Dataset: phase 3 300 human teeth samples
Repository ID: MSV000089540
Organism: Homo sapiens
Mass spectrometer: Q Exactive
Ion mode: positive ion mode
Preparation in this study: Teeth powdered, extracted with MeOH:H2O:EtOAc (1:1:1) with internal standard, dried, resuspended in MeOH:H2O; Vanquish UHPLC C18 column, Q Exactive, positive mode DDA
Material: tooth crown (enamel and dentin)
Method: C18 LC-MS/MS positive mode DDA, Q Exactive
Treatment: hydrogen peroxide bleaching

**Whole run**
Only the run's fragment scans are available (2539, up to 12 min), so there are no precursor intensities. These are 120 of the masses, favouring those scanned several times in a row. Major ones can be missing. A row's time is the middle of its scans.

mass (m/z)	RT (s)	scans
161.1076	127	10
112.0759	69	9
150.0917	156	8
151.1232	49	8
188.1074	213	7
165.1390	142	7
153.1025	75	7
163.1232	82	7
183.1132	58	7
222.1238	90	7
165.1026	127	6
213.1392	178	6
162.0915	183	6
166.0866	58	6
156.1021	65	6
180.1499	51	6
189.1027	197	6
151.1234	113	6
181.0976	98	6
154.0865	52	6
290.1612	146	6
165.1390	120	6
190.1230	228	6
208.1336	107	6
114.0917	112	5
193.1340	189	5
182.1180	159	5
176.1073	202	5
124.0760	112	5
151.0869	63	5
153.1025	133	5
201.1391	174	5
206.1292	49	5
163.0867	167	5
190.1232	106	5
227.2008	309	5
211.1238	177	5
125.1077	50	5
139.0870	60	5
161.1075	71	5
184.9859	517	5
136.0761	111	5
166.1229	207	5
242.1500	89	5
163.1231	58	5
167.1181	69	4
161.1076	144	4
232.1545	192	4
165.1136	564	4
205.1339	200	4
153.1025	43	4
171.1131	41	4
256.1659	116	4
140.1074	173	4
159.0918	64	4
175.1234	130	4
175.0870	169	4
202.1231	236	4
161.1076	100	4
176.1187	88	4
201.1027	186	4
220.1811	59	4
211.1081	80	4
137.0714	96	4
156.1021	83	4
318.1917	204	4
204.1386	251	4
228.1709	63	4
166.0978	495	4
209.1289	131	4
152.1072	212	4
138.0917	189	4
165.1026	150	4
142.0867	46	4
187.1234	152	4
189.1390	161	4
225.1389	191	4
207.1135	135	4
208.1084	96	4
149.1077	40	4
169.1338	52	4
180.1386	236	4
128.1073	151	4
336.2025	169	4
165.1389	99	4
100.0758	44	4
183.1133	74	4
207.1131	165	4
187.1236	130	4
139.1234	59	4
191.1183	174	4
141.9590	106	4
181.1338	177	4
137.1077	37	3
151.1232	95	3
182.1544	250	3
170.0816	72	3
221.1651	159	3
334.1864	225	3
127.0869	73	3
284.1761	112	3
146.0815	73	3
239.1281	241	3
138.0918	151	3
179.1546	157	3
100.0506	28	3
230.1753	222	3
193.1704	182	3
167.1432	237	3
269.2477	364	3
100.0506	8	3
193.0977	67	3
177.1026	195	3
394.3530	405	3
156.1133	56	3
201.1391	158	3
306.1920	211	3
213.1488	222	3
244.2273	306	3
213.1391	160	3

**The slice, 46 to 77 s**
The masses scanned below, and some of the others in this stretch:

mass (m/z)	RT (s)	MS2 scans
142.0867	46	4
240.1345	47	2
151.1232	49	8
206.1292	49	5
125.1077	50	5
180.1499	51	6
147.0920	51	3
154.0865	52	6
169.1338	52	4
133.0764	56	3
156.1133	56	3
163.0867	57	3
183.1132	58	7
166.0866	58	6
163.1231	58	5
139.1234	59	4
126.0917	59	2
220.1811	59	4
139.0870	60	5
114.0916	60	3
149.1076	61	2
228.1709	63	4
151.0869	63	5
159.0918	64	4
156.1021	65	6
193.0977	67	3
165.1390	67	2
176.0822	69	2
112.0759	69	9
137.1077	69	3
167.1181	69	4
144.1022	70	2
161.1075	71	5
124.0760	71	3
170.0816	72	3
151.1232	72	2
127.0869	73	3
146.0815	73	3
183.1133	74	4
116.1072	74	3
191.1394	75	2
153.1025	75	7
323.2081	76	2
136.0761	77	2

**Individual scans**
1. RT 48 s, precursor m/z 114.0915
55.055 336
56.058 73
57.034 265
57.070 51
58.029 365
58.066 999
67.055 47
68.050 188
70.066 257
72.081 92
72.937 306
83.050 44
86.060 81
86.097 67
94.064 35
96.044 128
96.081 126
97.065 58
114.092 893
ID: Assigned product ions: 70.066 C4H8N+, 68.050 C4H6N+, 58.066 C3H8N+, 58.029 C2H4NO+, 57.034 C3H5O+, 55.055 C4H7+. Composition C6H12NO+; not identified further. Estimated probability 1.00.

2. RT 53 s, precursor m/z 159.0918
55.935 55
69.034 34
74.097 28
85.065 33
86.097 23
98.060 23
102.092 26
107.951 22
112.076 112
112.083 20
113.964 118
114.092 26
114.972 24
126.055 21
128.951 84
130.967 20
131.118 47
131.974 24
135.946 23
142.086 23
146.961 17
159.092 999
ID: Best ion formula, uncertain: C10H11N2+. A better scan would help confirm this.

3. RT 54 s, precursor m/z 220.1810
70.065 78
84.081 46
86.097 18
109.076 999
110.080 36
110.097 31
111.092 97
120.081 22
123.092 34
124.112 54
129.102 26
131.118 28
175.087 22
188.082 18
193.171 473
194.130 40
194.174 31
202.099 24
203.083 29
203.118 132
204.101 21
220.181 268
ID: Assigned product ions: 193.171 C12H21N2+, 109.076 C6H9N2+. Best ion formula, uncertain: C13H22N3+. Estimated probability 0.70.

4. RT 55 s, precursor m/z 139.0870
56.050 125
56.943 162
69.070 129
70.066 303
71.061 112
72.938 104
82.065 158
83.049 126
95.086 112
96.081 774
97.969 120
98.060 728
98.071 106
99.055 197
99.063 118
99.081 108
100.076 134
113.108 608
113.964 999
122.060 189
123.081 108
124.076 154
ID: Best ion formula, uncertain: C7H11N2O+. Estimated probability 0.54.

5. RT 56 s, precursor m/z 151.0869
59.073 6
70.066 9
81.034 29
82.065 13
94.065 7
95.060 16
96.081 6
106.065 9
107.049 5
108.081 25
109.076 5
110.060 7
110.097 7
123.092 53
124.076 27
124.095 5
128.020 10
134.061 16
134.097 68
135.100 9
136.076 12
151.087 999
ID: Peaks explained: 124.076 C7H10NO+, 123.092 C7H11N2+, 81.034 C5H5O+. Ion C8H11N2O+, likely [M+H]+ of C8H10N2O; structure open. Estimated probability 0.85.

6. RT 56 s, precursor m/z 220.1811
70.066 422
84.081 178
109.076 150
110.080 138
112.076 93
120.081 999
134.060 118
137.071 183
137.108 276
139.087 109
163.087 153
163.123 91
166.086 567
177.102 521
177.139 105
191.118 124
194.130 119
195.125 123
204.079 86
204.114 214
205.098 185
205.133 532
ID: Assigned product ions: 137.108 C8H13N2+, 120.081 C8H10N+, 84.081 C5H10N+, 70.066 C4H8N+. Best ion formula, uncertain: C13H22N3+. Much of the strong signal is not assigned to this ion.

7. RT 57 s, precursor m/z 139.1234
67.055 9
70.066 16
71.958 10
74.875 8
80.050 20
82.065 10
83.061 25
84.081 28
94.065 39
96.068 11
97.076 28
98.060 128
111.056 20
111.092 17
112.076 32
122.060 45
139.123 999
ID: Best ion formula, uncertain: C8H15N2+. A better scan would help confirm this.

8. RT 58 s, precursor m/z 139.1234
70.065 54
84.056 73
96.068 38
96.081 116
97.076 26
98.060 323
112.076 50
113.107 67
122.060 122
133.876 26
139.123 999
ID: Best ion formula, uncertain: C8H15N2+. A better scan would help confirm this.

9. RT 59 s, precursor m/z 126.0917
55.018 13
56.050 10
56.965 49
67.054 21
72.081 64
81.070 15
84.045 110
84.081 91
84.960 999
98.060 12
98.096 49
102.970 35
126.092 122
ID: Best ion formula, uncertain: C7H12NO+. This ion alone may not settle the call. Much of the strong signal is not assigned to this ion.

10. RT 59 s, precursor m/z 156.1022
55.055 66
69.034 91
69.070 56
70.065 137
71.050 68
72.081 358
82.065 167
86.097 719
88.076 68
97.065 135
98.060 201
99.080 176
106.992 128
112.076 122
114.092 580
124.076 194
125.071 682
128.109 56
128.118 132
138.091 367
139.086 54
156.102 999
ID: Assigned product ions: 114.092 C6H12NO+, 86.097 C5H12N+. Ion C8H14NO2+, likely [M+H]+ of C8H13NO2; structure open. Estimated probability 0.85.

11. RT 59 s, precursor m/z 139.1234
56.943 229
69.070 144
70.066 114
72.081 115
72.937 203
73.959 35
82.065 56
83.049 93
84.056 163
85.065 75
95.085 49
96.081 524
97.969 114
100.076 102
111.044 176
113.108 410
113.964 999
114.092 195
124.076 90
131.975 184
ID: Best ion formula, uncertain: C8H15N2+. A better scan would help confirm this. Much of the strong signal is not assigned to this ion.

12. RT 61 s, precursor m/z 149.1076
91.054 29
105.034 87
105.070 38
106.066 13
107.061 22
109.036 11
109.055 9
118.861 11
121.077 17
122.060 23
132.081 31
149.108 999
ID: Peaks explained: 132.081 C9H10N+, 105.070 C8H9+, 91.054 C7H7+. Best ion formula, uncertain: C9H13N2+. Estimated probability 0.79.
Candidates for C9H12N2 [M+H]+, with the chance of each: 3-phenylpropanimidamide, N=C(N)CCc1ccccc1: 15%; 3,4-dihydro-1H-isoquinolin-2-amine, NN1CCc2ccccc2C1: 3%; other: 82%

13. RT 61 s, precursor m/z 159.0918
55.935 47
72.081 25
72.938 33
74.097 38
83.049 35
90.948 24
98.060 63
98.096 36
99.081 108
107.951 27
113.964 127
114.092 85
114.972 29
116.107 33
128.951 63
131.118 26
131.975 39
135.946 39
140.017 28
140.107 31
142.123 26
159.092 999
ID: Best ion formula, uncertain: C10H11N2+. A better scan would help confirm this.

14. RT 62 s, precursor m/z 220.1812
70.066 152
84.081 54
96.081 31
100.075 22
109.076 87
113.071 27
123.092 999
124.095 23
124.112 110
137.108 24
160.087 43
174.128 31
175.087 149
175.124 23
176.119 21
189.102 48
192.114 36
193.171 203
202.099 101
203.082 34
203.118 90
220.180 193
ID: Fragment formulas: 193.171 C12H21N2+, 123.092 C7H11N2+. Best ion formula, uncertain: C13H22N3+. Estimated probability 0.81.

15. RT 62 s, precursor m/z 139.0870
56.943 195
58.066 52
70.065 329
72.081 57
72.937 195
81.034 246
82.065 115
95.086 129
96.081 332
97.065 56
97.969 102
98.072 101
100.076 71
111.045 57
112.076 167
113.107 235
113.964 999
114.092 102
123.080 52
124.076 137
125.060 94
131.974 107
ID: Fragment formulas: 112.076 C6H10NO+, 96.081 C6H10N+, 81.034 C5H5O+, 70.065 C4H8N+. Best ion formula, uncertain: C7H11N2O+. Much of the strong signal is not assigned to this ion.

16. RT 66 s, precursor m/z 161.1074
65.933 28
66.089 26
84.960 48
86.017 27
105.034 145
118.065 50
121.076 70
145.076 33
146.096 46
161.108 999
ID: Best ion formula, uncertain: C10H13N2+. A better scan would help confirm this.

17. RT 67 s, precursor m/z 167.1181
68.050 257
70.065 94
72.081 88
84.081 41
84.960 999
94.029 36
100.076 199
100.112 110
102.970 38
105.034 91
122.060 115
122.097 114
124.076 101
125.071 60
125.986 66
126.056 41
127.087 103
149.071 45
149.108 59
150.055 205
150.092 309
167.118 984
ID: Assigned product ions: 150.092 C9H12NO+, 122.097 C8H12N+, 122.060 C7H8NO+, 100.112 C6H14N+, 100.076 C5H10NO+, 68.050 C4H6N+. Ion C9H15N2O+, likely [M+H]+ of C9H14N2O; structure open. Estimated probability 0.70.
Candidates for C9H14N2O [M+H]+, with the chance of each: 2-amino-1-pyrrolidin-1-ylpent-4-yn-1-one, C#CCC(N)C(=O)N1CCCC1: 10%; other: 90%

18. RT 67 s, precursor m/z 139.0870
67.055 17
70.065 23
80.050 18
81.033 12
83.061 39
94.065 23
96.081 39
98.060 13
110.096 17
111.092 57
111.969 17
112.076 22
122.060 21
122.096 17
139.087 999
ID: Ion C7H11N2O+, likely [M+H]+ of C7H10N2O; structure open. Estimated probability 0.73.

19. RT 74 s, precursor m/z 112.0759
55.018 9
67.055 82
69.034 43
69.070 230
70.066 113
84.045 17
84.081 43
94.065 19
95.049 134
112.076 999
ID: Assigned ions: 95.049 C6H7O+, 69.070 C5H9+. Composition C6H10NO+; not identified further. Estimated probability 1.00.

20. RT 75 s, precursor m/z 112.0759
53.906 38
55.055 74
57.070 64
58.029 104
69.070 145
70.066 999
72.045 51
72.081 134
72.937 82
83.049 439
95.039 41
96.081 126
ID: Fragment formulas: 83.049 C5H7O+, 70.066 C4H8N+, 69.070 C5H9+, 58.029 C2H4NO+. Composition C6H10NO+; not identified further. Estimated probability 1.00.
Candidates, with the chance of each: 3-methyl-N-methylidenebut-2-enamide, C=NC(=O)C=C(C)C as [M+H]+: 6%; N-(hydroxymethyl)-3-methylbut-2-enamide, CC(C)=CC(=O)NCO as [M+H-H2O]+: 4%; other: 90%

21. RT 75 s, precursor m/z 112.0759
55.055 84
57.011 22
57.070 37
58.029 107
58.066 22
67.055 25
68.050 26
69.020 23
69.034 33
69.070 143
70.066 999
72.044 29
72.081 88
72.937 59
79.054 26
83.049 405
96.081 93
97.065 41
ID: Fragments: 83.049 C5H7O+, 70.066 C4H8N+. Composition C6H10NO+; not identified further. Estimated probability 1.00.

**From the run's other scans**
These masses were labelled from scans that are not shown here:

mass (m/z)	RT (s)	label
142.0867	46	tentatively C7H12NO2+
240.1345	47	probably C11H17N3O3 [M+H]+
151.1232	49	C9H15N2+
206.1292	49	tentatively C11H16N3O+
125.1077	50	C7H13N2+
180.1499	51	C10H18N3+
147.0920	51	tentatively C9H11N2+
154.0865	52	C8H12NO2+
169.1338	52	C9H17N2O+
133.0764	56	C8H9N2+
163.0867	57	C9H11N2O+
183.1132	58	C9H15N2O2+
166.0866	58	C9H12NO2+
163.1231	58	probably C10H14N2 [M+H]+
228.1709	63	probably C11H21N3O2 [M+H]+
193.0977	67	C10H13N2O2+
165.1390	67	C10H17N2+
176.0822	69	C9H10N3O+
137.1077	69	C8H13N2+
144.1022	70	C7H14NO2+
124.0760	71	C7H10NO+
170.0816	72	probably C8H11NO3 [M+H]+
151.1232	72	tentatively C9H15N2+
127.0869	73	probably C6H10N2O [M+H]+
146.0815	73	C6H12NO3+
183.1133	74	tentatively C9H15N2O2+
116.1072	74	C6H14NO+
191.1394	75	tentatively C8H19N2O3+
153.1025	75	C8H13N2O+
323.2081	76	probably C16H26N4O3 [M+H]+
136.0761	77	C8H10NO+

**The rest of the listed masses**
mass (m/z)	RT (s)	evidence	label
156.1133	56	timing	probably [M+NH4]+ of the molecule that gives 139.0870 (C7H10N2O)
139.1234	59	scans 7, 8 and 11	tentatively C8H15N2+
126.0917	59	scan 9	tentatively C7H12NO+ (the spectrum may be mixed)
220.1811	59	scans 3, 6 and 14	tentatively C13H22N3+
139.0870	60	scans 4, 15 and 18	probably C7H10N2O [M+H]+
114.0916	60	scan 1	C6H12NO+
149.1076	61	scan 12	tentatively C9H13N2+
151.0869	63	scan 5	probably C8H10N2O [M+H]+
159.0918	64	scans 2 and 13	tentatively C10H11N2+
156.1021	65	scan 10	probably C8H13NO2 [M+H]+
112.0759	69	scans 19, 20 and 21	C6H10NO+
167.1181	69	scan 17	probably C9H14N2O [M+H]+
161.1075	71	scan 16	tentatively C10H13N2+

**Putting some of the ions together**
- At 60 s, 2 masses probably come from one molecule, C7H10N2O: 139.0870 [M+H]+ and 156.1133 [M+NH4]+.